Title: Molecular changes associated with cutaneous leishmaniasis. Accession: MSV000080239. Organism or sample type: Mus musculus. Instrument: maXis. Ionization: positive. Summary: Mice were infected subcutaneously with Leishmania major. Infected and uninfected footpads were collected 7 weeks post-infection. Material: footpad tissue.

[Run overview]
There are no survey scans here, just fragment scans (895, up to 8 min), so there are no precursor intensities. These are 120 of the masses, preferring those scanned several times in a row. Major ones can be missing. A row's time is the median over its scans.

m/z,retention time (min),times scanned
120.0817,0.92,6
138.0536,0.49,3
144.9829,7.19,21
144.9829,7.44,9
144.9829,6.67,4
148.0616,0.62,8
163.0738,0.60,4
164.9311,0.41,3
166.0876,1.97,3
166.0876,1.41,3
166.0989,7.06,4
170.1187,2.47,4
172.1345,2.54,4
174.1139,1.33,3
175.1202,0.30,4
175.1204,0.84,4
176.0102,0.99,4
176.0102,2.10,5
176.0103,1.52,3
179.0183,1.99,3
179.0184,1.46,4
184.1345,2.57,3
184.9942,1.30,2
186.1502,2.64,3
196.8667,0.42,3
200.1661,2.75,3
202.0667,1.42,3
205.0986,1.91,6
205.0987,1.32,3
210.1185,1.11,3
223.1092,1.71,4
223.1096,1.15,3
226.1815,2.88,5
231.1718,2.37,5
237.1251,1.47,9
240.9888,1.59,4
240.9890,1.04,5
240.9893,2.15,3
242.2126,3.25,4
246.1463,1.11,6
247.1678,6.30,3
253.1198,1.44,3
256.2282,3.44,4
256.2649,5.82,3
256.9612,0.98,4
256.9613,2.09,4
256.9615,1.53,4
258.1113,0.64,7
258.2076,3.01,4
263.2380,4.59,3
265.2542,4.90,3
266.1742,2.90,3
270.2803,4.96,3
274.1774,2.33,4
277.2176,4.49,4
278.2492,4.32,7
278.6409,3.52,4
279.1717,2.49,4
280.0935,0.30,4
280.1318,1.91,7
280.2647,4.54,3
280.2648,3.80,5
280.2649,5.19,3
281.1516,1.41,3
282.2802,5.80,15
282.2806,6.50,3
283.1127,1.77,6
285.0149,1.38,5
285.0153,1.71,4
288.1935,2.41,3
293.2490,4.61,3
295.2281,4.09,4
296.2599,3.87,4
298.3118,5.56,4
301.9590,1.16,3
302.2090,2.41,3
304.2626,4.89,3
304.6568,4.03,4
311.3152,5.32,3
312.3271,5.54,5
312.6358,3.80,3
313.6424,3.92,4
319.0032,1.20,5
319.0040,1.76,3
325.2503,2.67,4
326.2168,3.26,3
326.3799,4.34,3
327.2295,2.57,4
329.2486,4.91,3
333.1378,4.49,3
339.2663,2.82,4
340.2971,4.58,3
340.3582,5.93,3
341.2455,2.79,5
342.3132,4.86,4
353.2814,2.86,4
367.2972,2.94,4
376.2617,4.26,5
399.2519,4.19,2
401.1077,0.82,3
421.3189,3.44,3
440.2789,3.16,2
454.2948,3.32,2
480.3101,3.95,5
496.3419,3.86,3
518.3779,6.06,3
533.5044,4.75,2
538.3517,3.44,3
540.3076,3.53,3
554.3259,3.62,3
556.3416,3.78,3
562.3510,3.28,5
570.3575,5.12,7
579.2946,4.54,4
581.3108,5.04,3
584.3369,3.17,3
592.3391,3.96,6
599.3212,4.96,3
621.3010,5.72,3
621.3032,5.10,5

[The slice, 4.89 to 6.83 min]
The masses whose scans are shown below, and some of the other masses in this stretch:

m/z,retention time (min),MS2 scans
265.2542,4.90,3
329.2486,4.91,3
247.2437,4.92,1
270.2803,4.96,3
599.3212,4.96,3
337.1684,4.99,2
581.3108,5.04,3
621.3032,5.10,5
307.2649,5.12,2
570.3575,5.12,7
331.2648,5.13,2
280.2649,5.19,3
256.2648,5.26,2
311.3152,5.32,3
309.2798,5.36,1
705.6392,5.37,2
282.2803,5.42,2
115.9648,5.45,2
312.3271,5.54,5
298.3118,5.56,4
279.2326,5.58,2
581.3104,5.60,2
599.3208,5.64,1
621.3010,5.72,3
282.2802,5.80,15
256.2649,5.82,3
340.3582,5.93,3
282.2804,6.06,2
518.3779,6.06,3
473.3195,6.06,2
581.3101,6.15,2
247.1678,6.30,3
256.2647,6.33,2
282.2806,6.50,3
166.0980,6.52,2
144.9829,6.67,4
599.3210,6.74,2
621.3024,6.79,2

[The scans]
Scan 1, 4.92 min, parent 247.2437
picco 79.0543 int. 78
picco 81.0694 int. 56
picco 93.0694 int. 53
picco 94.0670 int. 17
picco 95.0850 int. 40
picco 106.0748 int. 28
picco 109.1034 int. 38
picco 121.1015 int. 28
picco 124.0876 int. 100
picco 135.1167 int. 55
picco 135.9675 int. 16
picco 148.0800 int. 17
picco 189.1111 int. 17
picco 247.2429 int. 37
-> Tentative composition C18H31+. This ion alone may not settle the call. Estimated probability 0.84.
Peak formulas, by exact mass:
247.2429 = C18H31+ precursor
135.1167 = C10H15+
121.1015 = C9H13+
95.0850 = C7H11+
93.0694 = C7H9+
81.0694 = C6H9+
79.0543 = C6H7+

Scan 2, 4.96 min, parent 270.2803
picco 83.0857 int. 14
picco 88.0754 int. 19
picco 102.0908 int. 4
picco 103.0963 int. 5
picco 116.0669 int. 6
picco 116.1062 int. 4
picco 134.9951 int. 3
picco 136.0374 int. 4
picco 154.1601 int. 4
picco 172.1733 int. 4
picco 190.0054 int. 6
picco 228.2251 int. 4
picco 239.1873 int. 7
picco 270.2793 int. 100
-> Tentative composition C17H36NO+. Estimated probability 0.70.
Peak formulas, by exact mass:
270.2793 = C17H36NO+ precursor
154.1601 = C10H20N+
116.1062 = C6H14NO+
102.0908 = C5H12NO+
88.0754 = C4H10NO+
83.0857 = C6H11+
Candidates for C17H35NO [M+H]+, with the chance of each:
34% Capsi-amide, CC(=O)NCCCCCCCCCCCCC(C)C
7% N-pentadecylacetamide, CCCCCCCCCCCCCCCNC(C)=O
3% N-(11-methyldodecyl)butanamide, CCCC(=O)NCCCCCCCCCCC(C)C
56% not listed

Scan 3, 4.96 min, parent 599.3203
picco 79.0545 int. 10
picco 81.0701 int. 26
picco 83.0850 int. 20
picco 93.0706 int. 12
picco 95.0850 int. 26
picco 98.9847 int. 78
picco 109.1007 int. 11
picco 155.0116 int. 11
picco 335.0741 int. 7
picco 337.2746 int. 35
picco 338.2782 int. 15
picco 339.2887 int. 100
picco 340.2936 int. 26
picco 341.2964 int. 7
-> Likely formula C27H51O12P ([M+H]+, ion C27H52O12P+). Estimated probability 0.99.
Peak formulas, by exact mass:
339.2887 = C21H39O3+
337.2746 = C21H37O3+
335.0741 = C9H20O11P+
109.1007 = C8H13+
98.9847 = H4O4P+
95.0850 = C7H11+
93.0706 = C7H9+
83.0850 = C6H11+
81.0701 = C6H9+
79.0545 = C6H7+

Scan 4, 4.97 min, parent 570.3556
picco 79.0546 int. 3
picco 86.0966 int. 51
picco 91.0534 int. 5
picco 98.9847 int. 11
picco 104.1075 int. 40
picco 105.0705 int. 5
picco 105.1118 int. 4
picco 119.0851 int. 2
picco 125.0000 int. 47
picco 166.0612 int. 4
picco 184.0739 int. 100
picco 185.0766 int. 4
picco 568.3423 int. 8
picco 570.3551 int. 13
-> Level 3: LPC 22:5 | C30H52NO7P | [M+H]+. Double-bond position and branching are not determined.
Peak formulas, by exact mass:
570.3551 = C30H53NO7P+ precursor
125.0000 = C2H6O4P+
105.0705 = C8H9+
104.1075 = C5H14NO+
98.9847 = H4O4P+
91.0534 = C7H7+
86.0966 = C5H12N+

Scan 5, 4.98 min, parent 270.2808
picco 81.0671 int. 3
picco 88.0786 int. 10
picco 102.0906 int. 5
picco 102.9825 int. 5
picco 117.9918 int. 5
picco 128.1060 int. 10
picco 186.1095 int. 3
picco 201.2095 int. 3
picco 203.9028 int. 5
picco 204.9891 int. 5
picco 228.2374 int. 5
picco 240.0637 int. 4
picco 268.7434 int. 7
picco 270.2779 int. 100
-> The ion is C17H36NO+. A better scan would help confirm this.

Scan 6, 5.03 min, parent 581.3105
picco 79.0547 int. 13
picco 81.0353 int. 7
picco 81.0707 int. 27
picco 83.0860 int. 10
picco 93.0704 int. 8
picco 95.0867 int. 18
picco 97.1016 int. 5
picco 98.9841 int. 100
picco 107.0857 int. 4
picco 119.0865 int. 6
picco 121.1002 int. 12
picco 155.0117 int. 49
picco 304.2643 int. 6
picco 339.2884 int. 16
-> Elutes with scan 3, and the two masses fit one molecule, C27H51O12P, as [M+H]+ there and [M+H-H2O]+ here. The ion is then C27H50O11P+.
Peak formulas, by exact mass:
339.2884 = C21H39O3+
121.1002 = C9H13+
119.0865 = C9H11+
107.0857 = C8H11+
98.9841 = H4O4P+
97.1016 = C7H13+
95.0867 = C7H11+
93.0704 = C7H9+
83.0860 = C6H11+
81.0707 = C6H9+
81.0353 = C5H5O+
79.0547 = C6H7+

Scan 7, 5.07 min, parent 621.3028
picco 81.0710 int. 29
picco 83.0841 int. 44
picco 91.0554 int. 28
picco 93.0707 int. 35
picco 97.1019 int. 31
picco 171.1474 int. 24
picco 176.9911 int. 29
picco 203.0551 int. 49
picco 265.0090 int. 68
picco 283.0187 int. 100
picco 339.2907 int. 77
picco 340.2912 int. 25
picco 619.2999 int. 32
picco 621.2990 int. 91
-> A weak lead: LPI 18:1, C27H51O12P, [M+Na]+. Estimated probability 0.58.
Peak formulas, by exact mass:
621.2990 = C27H51NaO12P+ precursor
97.1019 = C7H13+
93.0707 = C7H9+
91.0554 = C7H7+
83.0841 = C6H11+
81.0710 = C6H9+

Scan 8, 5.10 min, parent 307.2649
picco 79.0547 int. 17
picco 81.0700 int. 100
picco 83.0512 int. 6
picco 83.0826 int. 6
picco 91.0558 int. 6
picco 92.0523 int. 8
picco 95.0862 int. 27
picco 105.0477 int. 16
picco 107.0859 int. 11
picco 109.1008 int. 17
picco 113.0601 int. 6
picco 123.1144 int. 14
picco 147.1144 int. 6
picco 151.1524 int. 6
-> The ion is C20H35O2+. Estimated probability 0.98.
Peak formulas, by exact mass:
113.0601 = C6H9O2+
109.1008 = C8H13+
107.0859 = C8H11+
95.0862 = C7H11+
91.0558 = C7H7+
81.0700 = C6H9+
79.0547 = C6H7+

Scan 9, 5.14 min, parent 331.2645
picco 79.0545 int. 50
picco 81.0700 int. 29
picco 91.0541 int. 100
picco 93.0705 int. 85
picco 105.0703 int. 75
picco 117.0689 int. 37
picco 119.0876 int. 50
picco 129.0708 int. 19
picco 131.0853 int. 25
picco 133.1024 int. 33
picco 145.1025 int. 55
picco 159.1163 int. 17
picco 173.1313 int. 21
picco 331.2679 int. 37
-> The ion is C22H35O2+. Estimated probability 1.00.
Peak formulas, by exact mass:
173.1313 = C13H17+
159.1163 = C12H15+
145.1025 = C11H13+
133.1024 = C10H13+
131.0853 = C10H11+
129.0708 = C10H9+
119.0876 = C9H11+
117.0689 = C9H9+
105.0703 = C8H9+
93.0705 = C7H9+
91.0541 = C7H7+
81.0700 = C6H9+
79.0545 = C6H7+

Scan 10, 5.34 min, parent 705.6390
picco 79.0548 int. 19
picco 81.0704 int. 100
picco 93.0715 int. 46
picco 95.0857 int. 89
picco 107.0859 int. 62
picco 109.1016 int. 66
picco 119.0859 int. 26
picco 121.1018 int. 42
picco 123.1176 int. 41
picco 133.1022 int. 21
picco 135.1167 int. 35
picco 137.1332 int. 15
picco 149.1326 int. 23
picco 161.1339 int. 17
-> Tentative composition C45H85O5+. Estimated probability 0.67.
Peak formulas, by exact mass:
161.1339 = C12H17+
149.1326 = C11H17+
137.1332 = C10H17+
135.1167 = C10H15+
133.1022 = C10H13+
123.1176 = C9H15+
121.1018 = C9H13+
119.0859 = C9H11+
109.1016 = C8H13+
107.0859 = C8H11+
95.0857 = C7H11+
93.0715 = C7H9+
81.0704 = C6H9+
79.0548 = C6H7+

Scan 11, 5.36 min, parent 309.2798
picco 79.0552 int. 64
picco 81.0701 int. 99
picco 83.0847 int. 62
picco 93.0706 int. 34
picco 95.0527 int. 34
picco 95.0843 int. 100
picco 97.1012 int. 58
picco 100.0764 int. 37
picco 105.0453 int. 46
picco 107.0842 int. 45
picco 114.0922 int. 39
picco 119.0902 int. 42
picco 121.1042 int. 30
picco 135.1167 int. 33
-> The ion is C20H37O2+. Estimated probability 0.99.
Peak formulas, by exact mass:
135.1167 = C10H15+
107.0842 = C8H11+
97.1012 = C7H13+
95.0843 = C7H11+
93.0706 = C7H9+
83.0847 = C6H11+
81.0701 = C6H9+
79.0552 = C6H7+

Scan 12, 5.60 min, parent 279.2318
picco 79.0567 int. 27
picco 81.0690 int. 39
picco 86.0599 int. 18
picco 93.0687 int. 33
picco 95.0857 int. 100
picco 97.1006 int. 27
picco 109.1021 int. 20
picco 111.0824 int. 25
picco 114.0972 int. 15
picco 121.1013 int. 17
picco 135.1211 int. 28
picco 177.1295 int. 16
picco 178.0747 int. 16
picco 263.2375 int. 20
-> The ion is C18H31O2+. Estimated probability 0.98.
Peak formulas, by exact mass:
177.1295 = C12H17O+
121.1013 = C9H13+
111.0824 = C7H11O+
109.1021 = C8H13+
97.1006 = C7H13+
95.0857 = C7H11+
93.0687 = C7H9+
81.0690 = C6H9+

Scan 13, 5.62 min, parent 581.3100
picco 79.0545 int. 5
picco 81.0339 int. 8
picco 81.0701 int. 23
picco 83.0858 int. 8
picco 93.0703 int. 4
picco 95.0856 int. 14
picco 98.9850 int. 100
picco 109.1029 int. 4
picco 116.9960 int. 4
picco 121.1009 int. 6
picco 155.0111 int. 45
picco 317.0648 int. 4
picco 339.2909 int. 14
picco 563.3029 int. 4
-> Likely formula C27H51O12P ([M+H-H2O]+, ion C27H50O11P+). Estimated probability 0.71.
Peak formulas, by exact mass:
339.2909 = C21H39O3+
121.1009 = C9H13+
109.1029 = C8H13+
98.9850 = H4O4P+
95.0856 = C7H11+
83.0858 = C6H11+
81.0701 = C6H9+
81.0339 = C5H5O+
79.0545 = C6H7+

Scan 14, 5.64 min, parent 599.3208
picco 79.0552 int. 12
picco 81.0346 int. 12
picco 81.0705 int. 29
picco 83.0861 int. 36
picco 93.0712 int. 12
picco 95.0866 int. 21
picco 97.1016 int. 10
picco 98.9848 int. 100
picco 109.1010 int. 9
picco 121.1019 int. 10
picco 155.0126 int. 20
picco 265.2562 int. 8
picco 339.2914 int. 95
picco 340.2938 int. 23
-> Appears at about the same time as scan 13, and together they fit one molecule, C27H51O12P, as [M+H-H2O]+ there and [M+H]+ here. That would make the ion C27H52O12P+.
Peak formulas, by exact mass:
339.2914 = C21H39O3+
265.2562 = C18H33O+
121.1019 = C9H13+
109.1010 = C8H13+
98.9848 = H4O4P+
97.1016 = C7H13+
95.0866 = C7H11+
93.0712 = C7H9+
83.0861 = C6H11+
81.0705 = C6H9+
81.0346 = C5H5O+
79.0552 = C6H7+

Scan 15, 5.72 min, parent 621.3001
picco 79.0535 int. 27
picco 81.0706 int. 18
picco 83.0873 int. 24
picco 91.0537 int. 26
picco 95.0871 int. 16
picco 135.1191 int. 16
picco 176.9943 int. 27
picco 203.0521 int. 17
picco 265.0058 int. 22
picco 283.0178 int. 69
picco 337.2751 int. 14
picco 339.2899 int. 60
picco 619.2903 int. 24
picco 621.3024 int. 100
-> Tentative composition C27H51NaO12P+. Estimated probability 0.55.
Peak formulas, by exact mass:
621.3024 = C27H51NaO12P+ precursor
203.0521 = C6H12NaO6+
95.0871 = C7H11+
83.0873 = C6H11+
81.0706 = C6H9+

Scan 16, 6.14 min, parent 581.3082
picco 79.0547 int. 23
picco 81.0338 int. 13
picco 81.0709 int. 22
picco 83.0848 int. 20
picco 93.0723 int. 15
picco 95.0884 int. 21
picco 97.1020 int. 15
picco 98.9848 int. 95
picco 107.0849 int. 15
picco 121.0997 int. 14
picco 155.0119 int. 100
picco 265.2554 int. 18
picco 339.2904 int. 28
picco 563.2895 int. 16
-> Tentative composition C27H50O11P+. Estimated probability 0.74.
Peak formulas, by exact mass:
339.2904 = C21H39O3+
265.2554 = C18H33O+
121.0997 = C9H13+
107.0849 = C8H11+
98.9848 = H4O4P+
97.1020 = C7H13+
83.0848 = C6H11+
81.0709 = C6H9+
81.0338 = C5H5O+
79.0547 = C6H7+

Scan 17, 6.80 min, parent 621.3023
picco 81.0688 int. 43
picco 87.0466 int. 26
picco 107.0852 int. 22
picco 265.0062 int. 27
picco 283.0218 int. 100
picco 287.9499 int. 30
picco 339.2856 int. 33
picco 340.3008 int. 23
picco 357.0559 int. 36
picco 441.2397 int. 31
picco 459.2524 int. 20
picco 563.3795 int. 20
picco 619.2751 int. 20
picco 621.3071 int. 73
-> A weak lead: LPI 18:1, C27H51O12P, [M+Na]+. Estimated probability 0.58.
Peak formulas, by exact mass:
621.3071 = C27H51NaO12P+ precursor
441.2397 = C21H39NaO6P+

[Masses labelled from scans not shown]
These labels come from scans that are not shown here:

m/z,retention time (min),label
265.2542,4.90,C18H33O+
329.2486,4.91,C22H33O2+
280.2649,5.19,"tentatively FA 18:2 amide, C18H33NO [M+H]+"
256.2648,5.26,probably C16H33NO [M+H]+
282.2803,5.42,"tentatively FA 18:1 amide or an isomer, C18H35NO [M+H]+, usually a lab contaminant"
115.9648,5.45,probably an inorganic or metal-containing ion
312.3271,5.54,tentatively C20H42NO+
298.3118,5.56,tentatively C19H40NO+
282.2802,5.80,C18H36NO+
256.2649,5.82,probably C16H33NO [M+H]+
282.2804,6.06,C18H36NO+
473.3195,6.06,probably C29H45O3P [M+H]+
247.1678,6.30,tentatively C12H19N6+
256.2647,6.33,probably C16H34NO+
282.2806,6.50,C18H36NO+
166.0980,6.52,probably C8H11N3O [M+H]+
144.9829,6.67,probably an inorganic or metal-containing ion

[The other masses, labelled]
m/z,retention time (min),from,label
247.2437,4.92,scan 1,tentatively C18H31+
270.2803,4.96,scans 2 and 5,tentatively C17H36NO+
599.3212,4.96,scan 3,probably C27H51O12P [M+H]+
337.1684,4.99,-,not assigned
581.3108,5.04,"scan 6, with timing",probably [M+H-H2O]+ of the molecule that gives 621.3032 (tentatively LPI 18:1)
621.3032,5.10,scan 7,"tentatively LPI 18:1, C27H51O12P [M+Na]+"
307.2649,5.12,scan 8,C20H35O2+
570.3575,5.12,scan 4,"LPC 22:5, C30H52NO7P [M+H]+"
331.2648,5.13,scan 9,C22H35O2+
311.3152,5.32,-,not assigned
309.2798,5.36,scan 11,C20H37O2+
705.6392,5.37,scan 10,tentatively C45H85O5+
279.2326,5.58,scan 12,C18H31O2+
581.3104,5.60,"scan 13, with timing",probably [M+H-H2O]+ of the molecule that gives 599.3208 (C27H51O12P)
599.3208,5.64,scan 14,probably C27H51O12P [M+H]+
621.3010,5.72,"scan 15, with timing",probably [M+Na]+ of the molecule that gives 599.3208 (C27H51O12P)
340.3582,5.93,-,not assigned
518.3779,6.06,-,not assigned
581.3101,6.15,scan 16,tentatively C27H50O11P+
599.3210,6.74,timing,probably [M+H]+ of the molecule that gives 621.3024 (tentatively LPI 18:1)
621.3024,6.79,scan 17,"tentatively LPI 18:1, C27H51O12P [M+Na]+"

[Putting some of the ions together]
- At 5.10 min, 2 masses probably come from one molecule, tentatively LPI 18:1 (C27H51O12P): 621.3032 [M+Na]+ and 581.3108 [M+H-H2O]+.
- At 5.64 min, 3 masses probably come from one molecule, C27H51O12P: 599.3208 [M+H]+, 621.3010 [M+Na]+ and 581.3104 [M+H-H2O]+.
- At 6.79 min, 2 masses probably come from one molecule, tentatively LPI 18:1 (C27H51O12P): 621.3024 [M+Na]+ and 599.3210 [M+H]+.